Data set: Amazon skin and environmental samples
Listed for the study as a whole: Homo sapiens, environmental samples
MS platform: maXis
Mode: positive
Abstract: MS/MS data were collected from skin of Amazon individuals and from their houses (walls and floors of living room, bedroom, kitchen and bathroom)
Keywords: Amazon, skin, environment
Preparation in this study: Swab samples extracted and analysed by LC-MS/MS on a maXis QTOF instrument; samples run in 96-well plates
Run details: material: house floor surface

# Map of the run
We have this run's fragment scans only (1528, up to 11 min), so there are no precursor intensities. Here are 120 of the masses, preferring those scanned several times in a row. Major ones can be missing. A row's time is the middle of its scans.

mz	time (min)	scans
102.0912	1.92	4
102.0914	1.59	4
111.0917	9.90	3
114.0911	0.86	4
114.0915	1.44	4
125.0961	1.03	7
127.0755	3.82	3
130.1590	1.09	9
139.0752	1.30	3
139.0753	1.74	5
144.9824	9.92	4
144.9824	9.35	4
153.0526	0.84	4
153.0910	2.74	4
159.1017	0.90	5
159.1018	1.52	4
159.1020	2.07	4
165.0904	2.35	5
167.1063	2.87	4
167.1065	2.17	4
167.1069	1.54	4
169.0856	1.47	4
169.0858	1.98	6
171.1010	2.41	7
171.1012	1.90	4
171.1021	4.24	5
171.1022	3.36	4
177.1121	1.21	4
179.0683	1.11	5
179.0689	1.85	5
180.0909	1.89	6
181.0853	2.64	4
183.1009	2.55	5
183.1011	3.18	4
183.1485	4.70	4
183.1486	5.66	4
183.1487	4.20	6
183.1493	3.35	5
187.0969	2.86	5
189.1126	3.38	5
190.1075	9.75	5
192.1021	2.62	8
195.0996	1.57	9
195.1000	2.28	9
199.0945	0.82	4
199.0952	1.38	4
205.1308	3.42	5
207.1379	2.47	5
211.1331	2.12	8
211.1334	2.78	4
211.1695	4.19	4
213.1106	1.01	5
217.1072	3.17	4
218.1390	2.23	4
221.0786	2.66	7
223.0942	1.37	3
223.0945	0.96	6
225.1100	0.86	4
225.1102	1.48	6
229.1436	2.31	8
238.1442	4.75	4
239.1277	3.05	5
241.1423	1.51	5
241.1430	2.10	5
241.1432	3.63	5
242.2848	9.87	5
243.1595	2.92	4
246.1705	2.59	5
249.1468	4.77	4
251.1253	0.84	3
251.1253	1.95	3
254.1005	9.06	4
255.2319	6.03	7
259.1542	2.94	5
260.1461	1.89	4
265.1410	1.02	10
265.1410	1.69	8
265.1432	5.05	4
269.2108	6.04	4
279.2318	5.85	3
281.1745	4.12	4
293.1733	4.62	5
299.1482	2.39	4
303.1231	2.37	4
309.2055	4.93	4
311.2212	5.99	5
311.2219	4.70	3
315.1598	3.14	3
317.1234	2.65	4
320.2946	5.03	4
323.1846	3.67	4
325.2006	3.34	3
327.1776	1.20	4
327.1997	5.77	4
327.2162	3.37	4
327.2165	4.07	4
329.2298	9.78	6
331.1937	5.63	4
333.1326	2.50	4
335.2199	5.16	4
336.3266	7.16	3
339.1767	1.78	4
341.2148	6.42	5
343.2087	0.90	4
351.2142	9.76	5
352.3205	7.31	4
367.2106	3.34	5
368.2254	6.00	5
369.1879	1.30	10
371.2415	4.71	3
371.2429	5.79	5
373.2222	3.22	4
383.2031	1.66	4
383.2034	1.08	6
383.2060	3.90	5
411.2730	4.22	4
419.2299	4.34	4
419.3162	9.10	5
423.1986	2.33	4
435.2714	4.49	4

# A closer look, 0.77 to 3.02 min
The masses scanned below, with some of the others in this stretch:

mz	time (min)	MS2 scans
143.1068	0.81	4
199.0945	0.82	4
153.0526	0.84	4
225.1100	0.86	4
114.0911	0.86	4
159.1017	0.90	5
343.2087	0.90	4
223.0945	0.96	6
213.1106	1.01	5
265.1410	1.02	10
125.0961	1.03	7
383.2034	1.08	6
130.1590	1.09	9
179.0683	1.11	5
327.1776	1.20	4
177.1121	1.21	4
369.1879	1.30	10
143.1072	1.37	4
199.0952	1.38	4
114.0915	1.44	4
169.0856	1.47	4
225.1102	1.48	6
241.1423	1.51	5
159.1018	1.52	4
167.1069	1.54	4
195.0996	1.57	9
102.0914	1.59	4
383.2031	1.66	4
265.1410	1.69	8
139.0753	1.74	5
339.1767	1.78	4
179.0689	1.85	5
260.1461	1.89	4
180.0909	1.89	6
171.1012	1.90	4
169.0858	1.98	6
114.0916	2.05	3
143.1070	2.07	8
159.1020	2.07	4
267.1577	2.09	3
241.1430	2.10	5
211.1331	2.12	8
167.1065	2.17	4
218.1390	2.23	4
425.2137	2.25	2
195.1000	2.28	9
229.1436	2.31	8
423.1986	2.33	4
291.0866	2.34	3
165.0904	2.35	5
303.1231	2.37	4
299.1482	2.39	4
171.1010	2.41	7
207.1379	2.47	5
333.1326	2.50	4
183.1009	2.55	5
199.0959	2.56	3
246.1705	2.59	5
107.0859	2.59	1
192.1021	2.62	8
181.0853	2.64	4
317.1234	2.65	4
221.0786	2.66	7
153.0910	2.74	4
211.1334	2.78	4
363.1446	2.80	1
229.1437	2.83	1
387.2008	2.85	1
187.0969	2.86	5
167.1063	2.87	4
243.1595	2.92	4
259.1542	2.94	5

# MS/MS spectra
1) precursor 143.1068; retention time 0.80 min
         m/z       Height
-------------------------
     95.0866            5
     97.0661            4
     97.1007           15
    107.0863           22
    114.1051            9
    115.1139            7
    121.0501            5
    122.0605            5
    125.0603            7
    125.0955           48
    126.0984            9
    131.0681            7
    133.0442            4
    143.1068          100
Composition C8H15O2+; not identified further. (p = 1.00).
Ranked candidates for C8H14O2 [M+H]+:
CCCC1CCCC(=O)O1: 0.19
6,7-dimethyloxepan-2-one, CC1CCCC(=O)OC1C: 0.08
3,4-diethyloxolan-2-one, CCC1COC(=O)C1CC: 0.06
gamma-Octanolactone, CCCCC1CCC(=O)O1: 0.05
none of these: 0.62
Peak assignments:
m/z 95.0866 C7H11+ (CH4O2 lost)
m/z 97.1007 C7H13+ (CH2O2 lost)
m/z 107.0863 C8H11+ (2 H2O lost)
m/z 125.0955 C8H13O+ (H2O lost)
m/z 143.1068 C8H15O2+ precursor

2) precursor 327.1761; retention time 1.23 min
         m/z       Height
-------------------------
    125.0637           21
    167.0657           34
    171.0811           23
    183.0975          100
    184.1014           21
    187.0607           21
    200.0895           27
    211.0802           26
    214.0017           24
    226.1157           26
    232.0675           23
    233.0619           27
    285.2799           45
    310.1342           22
Not annotated.

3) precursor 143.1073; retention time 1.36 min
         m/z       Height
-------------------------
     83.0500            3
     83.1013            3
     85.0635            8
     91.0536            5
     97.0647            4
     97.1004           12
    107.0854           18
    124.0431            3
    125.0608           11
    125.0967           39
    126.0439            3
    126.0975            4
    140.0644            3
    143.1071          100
C8H15O2+; most likely C8H14O2 as [M+H]+. No structure assigned. (p = 0.93).
Ranked candidates for C8H14O2 [M+H]+:
gamma-Octanolactone, CCCCC1CCC(=O)O1: 0.09
3,6-Octanedione, CCC(=O)CCC(=O)CC: 0.04
6-methylheptane-2,5-dione, CC(=O)CCC(=O)C(C)C: 0.04
3-methylheptane-2,6-dione, CC(=O)CCC(C)C(C)=O: 0.03
2,5-Octanedione, CCCC(=O)CCC(C)=O: 0.03
none of these: 0.77
Peak assignments:
m/z 83.0500 C5H7O+ (C3H8O lost)
m/z 91.0536 C7H7+
m/z 97.0647 C6H9O+ (C2H6O lost)
m/z 97.1004 C7H13+ (CH2O2 lost)
m/z 107.0854 C8H11+ (2 H2O lost)
m/z 125.0967 C8H13O+ (H2O lost)
m/z 143.1071 C8H15O2+ precursor

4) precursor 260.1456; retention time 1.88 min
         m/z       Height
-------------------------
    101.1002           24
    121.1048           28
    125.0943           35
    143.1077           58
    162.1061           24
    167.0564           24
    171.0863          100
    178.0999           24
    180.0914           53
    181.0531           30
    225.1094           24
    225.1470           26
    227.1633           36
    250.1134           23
Small ions: 143.1077 C8H15O2+.

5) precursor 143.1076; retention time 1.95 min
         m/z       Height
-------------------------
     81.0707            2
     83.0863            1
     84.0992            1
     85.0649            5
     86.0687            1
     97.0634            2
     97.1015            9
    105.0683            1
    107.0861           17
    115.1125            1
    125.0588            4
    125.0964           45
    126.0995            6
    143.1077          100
C8H15O2+; most likely C8H14O2 as [M+H]+. No structure assigned. (p = 0.94). Likely class: Lactones.
Ranked candidates for C8H14O2 [M+H]+:
CCCC1CCCC(=O)O1: 0.38
gamma-Octanolactone, CCCCC1CCC(=O)O1: 0.12
none of these: 0.50
Peak assignments:
m/z 81.0707 C6H9+ (C2H6O2 lost)
m/z 85.0649 C5H9O+ (C3H6O lost)
m/z 97.1015 C7H13+ (CH2O2 lost)
m/z 107.0861 C8H11+ (2 H2O lost)
m/z 125.0964 C8H13O+ (H2O lost)
m/z 143.1077 C8H15O2+ precursor

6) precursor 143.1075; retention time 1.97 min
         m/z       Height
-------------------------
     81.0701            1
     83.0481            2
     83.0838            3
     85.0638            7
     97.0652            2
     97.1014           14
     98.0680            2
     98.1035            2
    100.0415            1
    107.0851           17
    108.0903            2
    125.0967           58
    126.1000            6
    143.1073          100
Composition C8H15O2+; not identified further. (p = 1.00).
Peak assignments:
m/z 85.0638 C5H9O+ (C3H6O lost)
m/z 97.1014 C7H13+ (CH2O2 lost)
m/z 107.0851 C8H11+ (2 H2O lost)
m/z 125.0967 C8H13O+ (H2O lost)
m/z 143.1073 C8H15O2+ precursor

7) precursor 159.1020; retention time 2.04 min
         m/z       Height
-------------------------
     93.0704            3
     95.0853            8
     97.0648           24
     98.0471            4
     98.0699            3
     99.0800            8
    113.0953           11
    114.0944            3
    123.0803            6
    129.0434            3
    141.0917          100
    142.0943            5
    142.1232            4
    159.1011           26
C8H15O3+; most likely C8H14O3 as [M+H]+. No structure assigned. (p = 0.96).
Ranked candidates for C8H14O3 [M+H]+:
7-keto-n-caprylic acid, CC(=O)CCCCCC(=O)O: 0.10
none of these: 0.90
Peak assignments:
m/z 95.0853 C7H11+ (CH2O2 + H2O lost)
m/z 97.0648 C6H9O+ (C2H6O2 lost)
m/z 99.0800 C6H11O+ (C2H4O2 lost)
m/z 113.0953 C7H13O+ (CH2O2 lost)
m/z 123.0803 C8H11O+ (2 H2O lost)
m/z 141.0917 C8H13O2+ (H2O lost)
m/z 159.1011 C8H15O3+ precursor

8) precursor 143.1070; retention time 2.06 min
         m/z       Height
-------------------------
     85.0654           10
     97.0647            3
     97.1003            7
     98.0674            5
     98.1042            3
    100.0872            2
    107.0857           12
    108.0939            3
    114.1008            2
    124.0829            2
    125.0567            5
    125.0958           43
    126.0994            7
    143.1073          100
C8H15O2+; most likely C8H14O2 as [M+H]+. No structure assigned. (p = 0.93).
Ranked candidates for C8H14O2 [M+H]+:
gamma-Octanolactone, CCCCC1CCC(=O)O1: 0.09
3,6-Octanedione, CCC(=O)CCC(=O)CC: 0.04
6-methylheptane-2,5-dione, CC(=O)CCC(=O)C(C)C: 0.04
3-methylheptane-2,6-dione, CC(=O)CCC(C)C(C)=O: 0.03
2,5-Octanedione, CCCC(=O)CCC(C)=O: 0.03
none of these: 0.77
Peak assignments:
m/z 85.0654 C5H9O+ (C3H6O lost)
m/z 97.0647 C6H9O+ (C2H6O lost)
m/z 97.1003 C7H13+ (CH2O2 lost)
m/z 107.0857 C8H11+ (2 H2O lost)
m/z 125.0958 C8H13O+ (H2O lost)
m/z 143.1073 C8H15O2+ precursor

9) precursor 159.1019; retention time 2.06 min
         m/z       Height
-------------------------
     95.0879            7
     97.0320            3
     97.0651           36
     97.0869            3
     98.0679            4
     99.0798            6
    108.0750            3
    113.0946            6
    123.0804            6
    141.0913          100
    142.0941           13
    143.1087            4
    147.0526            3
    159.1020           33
Composition C8H15O3+; not identified further. This scan alone may not settle the call. (p = 0.97).
Ranked candidates for C8H14O3 [M+H]+:
4-pentyl-1,3-dioxolan-2-one, CCCCCC1COC(=O)O1: 0.06
Mollisilactone, CC(C)CC1CC(O)C(=O)O1: 0.05
none of these: 0.89
Peak assignments:
m/z 97.0651 C6H9O+ (C2H6O2 lost)
m/z 99.0798 C6H11O+ (C2H4O2 lost)
m/z 123.0804 C8H11O+ (2 H2O lost)
m/z 141.0913 C8H13O2+ (H2O lost)
m/z 159.1020 C8H15O3+ precursor

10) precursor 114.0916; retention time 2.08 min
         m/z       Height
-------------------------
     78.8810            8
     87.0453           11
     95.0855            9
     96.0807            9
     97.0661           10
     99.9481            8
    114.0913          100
C6H12NO+; most likely C6H11NO as [M+H]+. No structure assigned.

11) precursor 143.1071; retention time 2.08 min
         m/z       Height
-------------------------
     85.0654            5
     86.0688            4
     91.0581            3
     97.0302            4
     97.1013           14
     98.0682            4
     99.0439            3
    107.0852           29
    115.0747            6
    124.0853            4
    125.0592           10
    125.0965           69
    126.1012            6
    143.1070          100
C8H15O2+; most likely C8H14O2 as [M+H]+. No structure assigned. (p = 0.94).
Ranked candidates for C8H14O2 [M+H]+:
gamma-Octanolactone, CCCCC1CCC(=O)O1: 0.09
3,6-Octanedione, CCC(=O)CCC(=O)CC: 0.04
6-methylheptane-2,5-dione, CC(=O)CCC(=O)C(C)C: 0.04
3-methylheptane-2,6-dione, CC(=O)CCC(C)C(C)=O: 0.03
2,5-Octanedione, CCCC(=O)CCC(C)=O: 0.03
none of these: 0.77
Peak assignments:
m/z 85.0654 C5H9O+ (C3H6O lost)
m/z 97.1013 C7H13+ (CH2O2 lost)
m/z 99.0439 C5H7O2+ (C3H8 lost)
m/z 107.0852 C8H11+ (2 H2O lost)
m/z 115.0747 C6H11O2+ (C2H4 lost)
m/z 125.0965 C8H13O+ (H2O lost)
m/z 143.1070 C8H15O2+ precursor

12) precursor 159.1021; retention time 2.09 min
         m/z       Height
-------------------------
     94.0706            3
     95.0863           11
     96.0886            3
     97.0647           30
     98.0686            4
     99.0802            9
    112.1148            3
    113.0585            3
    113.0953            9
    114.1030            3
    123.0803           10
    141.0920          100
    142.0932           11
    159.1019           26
C8H15O3+; most likely C8H14O3 as [M+H]+. No structure assigned. (p = 0.96).
Ranked candidates for C8H14O3 [M+H]+:
7-keto-n-caprylic acid, CC(=O)CCCCCC(=O)O: 0.10
none of these: 0.90
Peak assignments:
m/z 95.0863 C7H11+ (CH2O2 + H2O lost)
m/z 97.0647 C6H9O+ (C2H6O2 lost)
m/z 99.0802 C6H11O+ (C2H4O2 lost)
m/z 113.0953 C7H13O+ (CH2O2 lost)
m/z 123.0803 C8H11O+ (2 H2O lost)
m/z 141.0920 C8H13O2+ (H2O lost)
m/z 159.1019 C8H15O3+ precursor

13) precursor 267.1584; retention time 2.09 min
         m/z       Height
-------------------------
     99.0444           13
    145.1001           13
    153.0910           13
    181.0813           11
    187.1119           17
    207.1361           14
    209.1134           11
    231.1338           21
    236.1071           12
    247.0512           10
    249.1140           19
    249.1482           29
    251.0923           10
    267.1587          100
C15H23O4+; most likely C15H22O4 as [M+H]+. No structure assigned.

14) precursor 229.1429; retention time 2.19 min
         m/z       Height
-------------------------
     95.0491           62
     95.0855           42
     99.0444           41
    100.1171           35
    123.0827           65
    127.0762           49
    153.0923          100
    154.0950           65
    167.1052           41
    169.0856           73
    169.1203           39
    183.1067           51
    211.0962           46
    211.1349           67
Composition C12H21O4+; not identified further. This scan alone may not settle the call. Some main peaks are unassigned, so the spectrum may be mixed.

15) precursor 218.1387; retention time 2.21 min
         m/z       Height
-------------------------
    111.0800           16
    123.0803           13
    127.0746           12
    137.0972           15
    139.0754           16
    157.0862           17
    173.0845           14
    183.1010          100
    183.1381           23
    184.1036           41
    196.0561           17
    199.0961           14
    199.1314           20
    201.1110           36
Composition C10H20NO4+; not identified further. (p = 0.99).
Peak assignments:
m/z 111.0800 C7H11O+
m/z 123.0803 C8H11O+
m/z 127.0746 C7H11O2+ (C3H9NO2 lost)
m/z 139.0754 C8H11O2+
m/z 157.0862 C8H13O3+ (C2H7NO lost)
m/z 183.1010 C10H15O3+ (H2O + NH3 lost)
m/z 201.1110 C10H17O4+ (NH3 lost)

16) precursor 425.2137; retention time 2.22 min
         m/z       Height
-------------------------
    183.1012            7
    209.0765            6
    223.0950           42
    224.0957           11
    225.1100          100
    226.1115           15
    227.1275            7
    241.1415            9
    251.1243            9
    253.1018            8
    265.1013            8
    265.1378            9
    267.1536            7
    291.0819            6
Ion formula probably C20H34NaO8+. This scan alone may not settle the call. (p = 0.73).
Peak assignments:
m/z 183.1012 C10H15O3+
m/z 223.0950 C10H16NaO4+
m/z 225.1100 C10H18NaO4+
m/z 227.1275 C12H19O4+
m/z 241.1415 C11H22NaO4+
m/z 251.1243 C12H20NaO4+

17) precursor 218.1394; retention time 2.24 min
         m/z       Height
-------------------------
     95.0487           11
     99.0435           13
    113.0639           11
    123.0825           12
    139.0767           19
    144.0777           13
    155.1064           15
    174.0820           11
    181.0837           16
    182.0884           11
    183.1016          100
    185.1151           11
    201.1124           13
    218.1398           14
Composition C10H20NO4+; not identified further. (p = 0.99).
Peak assignments:
m/z 95.0487 C6H7O+
m/z 99.0435 C5H7O2+
m/z 155.1064 C9H15O2+ (CH5NO2 lost)
m/z 183.1016 C10H15O3+ (H2O + NH3 lost)
m/z 201.1124 C10H17O4+ (NH3 lost)
m/z 218.1398 C10H20NO4+ precursor

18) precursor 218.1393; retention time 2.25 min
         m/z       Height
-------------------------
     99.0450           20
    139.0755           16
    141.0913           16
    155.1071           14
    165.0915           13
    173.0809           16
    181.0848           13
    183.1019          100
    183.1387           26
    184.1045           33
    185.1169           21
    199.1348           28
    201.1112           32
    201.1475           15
Composition C10H20NO4+; not identified further. (p = 0.98).
Peak assignments:
m/z 99.0450 C5H7O2+
m/z 139.0755 C8H11O2+
m/z 141.0913 C8H13O2+ (C2H7NO2 lost)
m/z 155.1071 C9H15O2+ (CH5NO2 lost)
m/z 165.0915 C10H13O2+ (2 H2O + NH3 lost)
m/z 173.0809 C8H13O4+ (C2H7N lost)
m/z 183.1019 C10H15O3+ (H2O + NH3 lost)
m/z 201.1112 C10H17O4+ (NH3 lost)

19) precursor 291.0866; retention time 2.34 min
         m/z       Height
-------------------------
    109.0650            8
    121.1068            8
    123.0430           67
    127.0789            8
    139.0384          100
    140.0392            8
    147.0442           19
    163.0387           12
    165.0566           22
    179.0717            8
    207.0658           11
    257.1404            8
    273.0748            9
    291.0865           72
Formula C15H14O6, ion [M+H]+. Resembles epicatechin (Oc1cc(O)c2c(c1)OC(c1ccc(O)c(O)c1)C(O)C2) but not peak for peak; possibly an isomer. Ambiguous: 3`,4,4`,5,7-Pentahydroxyflavan (Oc1cc(O)c2c(c1)OC(c1ccc(O)c(O)c1)CC2O) fits too. Belongs to Phenylpropanoids and polyketides / Flavonoids.
Peak assignments:
m/z 123.0430 C7H7O2+
m/z 139.0384 C7H7O3+
m/z 147.0442 C9H7O2+
m/z 163.0387 C9H7O3+
m/z 207.0658 C11H11O4+ (C4H4O2 lost)
m/z 273.0748 C15H13O5+ (H2O lost)
m/z 291.0865 C15H15O6+ precursor

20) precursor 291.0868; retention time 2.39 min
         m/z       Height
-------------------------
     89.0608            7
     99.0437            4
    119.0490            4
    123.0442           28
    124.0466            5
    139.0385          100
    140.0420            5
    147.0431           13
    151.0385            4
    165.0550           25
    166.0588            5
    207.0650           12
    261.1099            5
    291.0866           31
Tentative: epicatechin (C15H14O6, [M+H]+), OC1Cc2c(O)cc(O)cc2OC1c1ccc(O)c(O)c1, or a close isomer. The isomer 3`,4,4`,5,7-Pentahydroxyflavan (Oc1cc(O)c2c(c1)OC(c1ccc(O)c(O)c1)CC2O) fits about as well. Compound class: Phenylpropanoids and polyketides / Flavonoids.
Peak assignments:
m/z 123.0442 C7H7O2+
m/z 139.0385 C7H7O3+
m/z 147.0431 C9H7O2+
m/z 151.0385 C8H7O3+
m/z 165.0550 C9H9O3+
m/z 207.0650 C11H11O4+ (C4H4O2 lost)
m/z 291.0866 C15H15O6+ precursor

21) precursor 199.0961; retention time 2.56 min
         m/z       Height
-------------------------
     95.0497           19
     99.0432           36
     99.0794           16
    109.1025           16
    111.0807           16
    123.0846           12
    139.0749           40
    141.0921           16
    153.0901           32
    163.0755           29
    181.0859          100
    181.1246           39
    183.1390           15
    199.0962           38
Composition C10H15O4+; not identified further. (p = 0.98).
Ranked candidates for C10H14O4 [M+H]+:
Cephalosporolide F, CC1CCC2(CC3OC(=O)CC3O2)O1: 0.38
none of these: 0.62
Peak assignments:
m/z 95.0497 C6H7O+
m/z 99.0432 C5H7O2+
m/z 111.0807 C7H11O+ (C3H4O3 lost)
m/z 139.0749 C8H11O2+ (C2H4O2 lost)
m/z 153.0901 C9H13O2+ (CH2O2 lost)
m/z 163.0755 C10H11O2+ (2 H2O lost)
m/z 181.0859 C10H13O3+ (H2O lost)
m/z 199.0962 C10H15O4+ precursor

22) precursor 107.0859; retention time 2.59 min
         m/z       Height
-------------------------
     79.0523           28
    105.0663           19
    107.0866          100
Composition C8H11+; not identified further. May be an in-source fragment.

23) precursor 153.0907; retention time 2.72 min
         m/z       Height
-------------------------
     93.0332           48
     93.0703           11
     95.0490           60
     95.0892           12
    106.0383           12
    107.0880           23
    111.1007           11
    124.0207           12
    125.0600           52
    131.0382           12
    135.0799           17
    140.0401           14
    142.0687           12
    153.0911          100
Composition C9H13O2+; not identified further. (p = 0.99).
Peak assignments:
m/z 93.0332 C6H5O+ (C3H8O lost)
m/z 93.0703 C7H9+ (C2H4O2 lost)
m/z 95.0490 C6H7O+ (C3H6O lost)
m/z 125.0600 C7H9O2+ (C2H4 lost)
m/z 135.0799 C9H11O+ (H2O lost)
m/z 153.0911 C9H13O2+ precursor

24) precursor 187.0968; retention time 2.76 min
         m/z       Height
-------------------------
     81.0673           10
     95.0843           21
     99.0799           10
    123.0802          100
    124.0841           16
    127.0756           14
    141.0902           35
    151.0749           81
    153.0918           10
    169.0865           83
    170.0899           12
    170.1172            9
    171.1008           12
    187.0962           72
Composition C9H15O4+; not identified further. (p = 1.00).
Peak assignments:
m/z 99.0799 C6H11O+ (C3H4O3 lost)
m/z 123.0802 C8H11O+ (CH2O2 + H2O lost)
m/z 127.0756 C7H11O2+ (C2H4O2 lost)
m/z 141.0902 C8H13O2+ (CH2O2 lost)
m/z 151.0749 C9H11O2+ (2 H2O lost)
m/z 169.0865 C9H13O3+ (H2O lost)
m/z 187.0962 C9H15O4+ precursor

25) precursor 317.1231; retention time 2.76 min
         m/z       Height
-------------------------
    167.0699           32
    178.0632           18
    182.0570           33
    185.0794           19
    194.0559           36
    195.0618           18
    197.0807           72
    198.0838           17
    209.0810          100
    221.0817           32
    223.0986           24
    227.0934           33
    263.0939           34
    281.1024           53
Composition C14H21O8+; not identified further. May be an in-source fragment. (p = 1.00).
Peak assignments:
m/z 167.0699 C9H11O3+
m/z 178.0632 C10H10O3+•
m/z 182.0570 C9H10O4+•
m/z 197.0807 C10H13O4+
m/z 209.0810 C11H13O4+
m/z 221.0817 C12H13O4+
m/z 281.1024 C14H17O6+ (2 H2O lost)

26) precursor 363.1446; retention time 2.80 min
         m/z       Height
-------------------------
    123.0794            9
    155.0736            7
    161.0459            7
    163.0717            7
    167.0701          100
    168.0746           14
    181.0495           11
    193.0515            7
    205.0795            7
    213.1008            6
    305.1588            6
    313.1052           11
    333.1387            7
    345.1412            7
C19H23O7+; most likely C19H22O7 as [M+H]+. No structure assigned. (p = 0.72).
Peak assignments:
m/z 167.0701 C9H11O3+
m/z 181.0495 C9H9O4+
m/z 313.1052 C18H17O5+

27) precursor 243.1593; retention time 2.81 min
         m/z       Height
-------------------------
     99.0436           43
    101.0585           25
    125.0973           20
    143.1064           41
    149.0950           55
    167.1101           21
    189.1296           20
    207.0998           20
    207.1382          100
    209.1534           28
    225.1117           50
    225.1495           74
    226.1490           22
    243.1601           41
C13H23O4+; most likely C13H22O4 as [M+H]+. No structure assigned. (p = 0.92).
Peak assignments:
m/z 99.0436 C5H7O2+
m/z 143.1064 C8H15O2+
m/z 207.1382 C13H19O2+ (2 H2O lost)
m/z 225.1495 C13H21O3+ (H2O lost)
m/z 243.1601 C13H23O4+ precursor

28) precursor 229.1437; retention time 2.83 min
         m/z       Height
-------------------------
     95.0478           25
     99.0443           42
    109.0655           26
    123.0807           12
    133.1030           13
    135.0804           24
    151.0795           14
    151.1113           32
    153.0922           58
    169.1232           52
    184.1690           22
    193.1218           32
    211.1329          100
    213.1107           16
C12H21O4+; most likely C12H20O4 as [M+H]+. No structure assigned. (p = 0.92).
Peak assignments:
m/z 99.0443 C5H7O2+
m/z 109.0655 C7H9O+
m/z 123.0807 C8H11O+
m/z 135.0804 C9H11O+
m/z 151.1113 C10H15O+ (C2H6O3 lost)
m/z 169.1232 C10H17O2+ (C2H4O2 lost)
m/z 193.1218 C12H17O2+ (2 H2O lost)
m/z 211.1329 C12H19O3+ (H2O lost)

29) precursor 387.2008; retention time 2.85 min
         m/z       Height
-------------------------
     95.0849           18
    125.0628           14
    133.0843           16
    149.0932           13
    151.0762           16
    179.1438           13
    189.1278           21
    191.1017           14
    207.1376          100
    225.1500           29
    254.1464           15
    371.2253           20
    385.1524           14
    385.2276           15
Composition C19H31O8+; not identified further. (p = 0.95).
Peak assignments:
m/z 95.0849 C7H11+
m/z 151.0762 C9H11O2+
m/z 179.1438 C12H19O+
m/z 189.1278 C13H17O+
m/z 207.1376 C13H19O2+
m/z 225.1500 C13H21O3+

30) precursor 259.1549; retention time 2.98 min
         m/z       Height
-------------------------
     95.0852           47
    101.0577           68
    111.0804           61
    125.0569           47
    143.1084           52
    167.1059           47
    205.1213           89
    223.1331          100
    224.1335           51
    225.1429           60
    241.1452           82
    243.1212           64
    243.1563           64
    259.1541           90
Ion formula probably C13H23O5+.

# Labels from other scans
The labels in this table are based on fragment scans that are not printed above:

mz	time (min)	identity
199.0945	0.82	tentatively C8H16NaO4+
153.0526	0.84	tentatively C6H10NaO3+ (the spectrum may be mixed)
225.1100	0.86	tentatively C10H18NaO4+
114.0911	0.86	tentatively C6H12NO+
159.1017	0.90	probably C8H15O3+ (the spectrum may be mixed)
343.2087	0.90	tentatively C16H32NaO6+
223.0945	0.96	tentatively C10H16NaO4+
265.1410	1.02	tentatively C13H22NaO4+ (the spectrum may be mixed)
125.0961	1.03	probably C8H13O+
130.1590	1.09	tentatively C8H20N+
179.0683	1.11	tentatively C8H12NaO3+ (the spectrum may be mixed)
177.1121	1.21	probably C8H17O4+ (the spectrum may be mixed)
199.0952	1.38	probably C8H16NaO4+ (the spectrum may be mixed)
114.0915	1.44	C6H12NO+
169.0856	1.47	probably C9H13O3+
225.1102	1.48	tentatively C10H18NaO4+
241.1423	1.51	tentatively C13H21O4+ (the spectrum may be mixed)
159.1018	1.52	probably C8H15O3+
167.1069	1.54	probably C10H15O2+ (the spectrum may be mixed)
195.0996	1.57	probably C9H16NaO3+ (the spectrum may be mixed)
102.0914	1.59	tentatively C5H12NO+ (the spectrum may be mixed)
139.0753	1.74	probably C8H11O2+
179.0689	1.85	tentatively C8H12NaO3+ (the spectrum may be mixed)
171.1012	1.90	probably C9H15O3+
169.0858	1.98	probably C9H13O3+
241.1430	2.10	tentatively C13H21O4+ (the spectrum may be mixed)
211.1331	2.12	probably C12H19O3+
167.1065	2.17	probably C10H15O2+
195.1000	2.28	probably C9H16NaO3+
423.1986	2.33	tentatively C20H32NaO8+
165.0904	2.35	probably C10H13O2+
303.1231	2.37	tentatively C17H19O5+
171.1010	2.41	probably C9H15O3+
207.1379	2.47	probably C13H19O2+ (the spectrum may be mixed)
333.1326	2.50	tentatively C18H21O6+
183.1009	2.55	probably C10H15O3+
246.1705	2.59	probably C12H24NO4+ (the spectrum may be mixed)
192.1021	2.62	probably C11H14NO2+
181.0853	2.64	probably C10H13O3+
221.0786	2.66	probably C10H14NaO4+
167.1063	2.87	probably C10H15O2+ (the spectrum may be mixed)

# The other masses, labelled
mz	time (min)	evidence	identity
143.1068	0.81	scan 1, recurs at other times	C8H15O2+ (perhaps background, or a peak's tail)
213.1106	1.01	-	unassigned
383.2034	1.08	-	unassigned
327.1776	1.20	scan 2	unassigned
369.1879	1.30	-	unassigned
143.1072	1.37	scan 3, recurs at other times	probably C8H14O2 [M+H]+ (perhaps background, or a peak's tail)
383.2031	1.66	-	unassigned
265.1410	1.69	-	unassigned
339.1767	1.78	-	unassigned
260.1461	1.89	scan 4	unassigned
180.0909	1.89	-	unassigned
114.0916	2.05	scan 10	probably C6H11NO [M+H]+
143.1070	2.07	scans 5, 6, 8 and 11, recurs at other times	probably C8H14O2 [M+H]+ (perhaps background, or a peak's tail)
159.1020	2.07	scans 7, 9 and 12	probably C8H14O3 [M+H]+
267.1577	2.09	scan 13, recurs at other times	probably C15H22O4 [M+H]+ (perhaps background, or a peak's tail)
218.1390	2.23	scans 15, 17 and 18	C10H20NO4+
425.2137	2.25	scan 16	tentatively C20H34NaO8+
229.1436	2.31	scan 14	probably C12H21O4+ (the spectrum may be mixed)
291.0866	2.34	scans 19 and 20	tentatively epicatechin or an isomer, C15H14O6 [M+H]+
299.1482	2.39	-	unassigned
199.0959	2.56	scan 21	C10H15O4+
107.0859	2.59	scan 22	probably C8H11+
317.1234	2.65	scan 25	C14H21O8+
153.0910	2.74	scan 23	C9H13O2+
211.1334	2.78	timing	probably [M+H-H2O]+ of the molecule that gives 229.1437 (C12H20O4)
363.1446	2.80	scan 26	probably C19H22O7 [M+H]+
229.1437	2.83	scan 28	probably C12H20O4 [M+H]+
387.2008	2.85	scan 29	C19H31O8+
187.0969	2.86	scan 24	C9H15O4+
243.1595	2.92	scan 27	probably C13H22O4 [M+H]+
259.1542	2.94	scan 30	tentatively C13H23O5+

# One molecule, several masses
- At 2.83 min, 2 masses probably come from one molecule, C12H20O4: 229.1437 [M+H]+ and 211.1334 [M+H-H2O]+.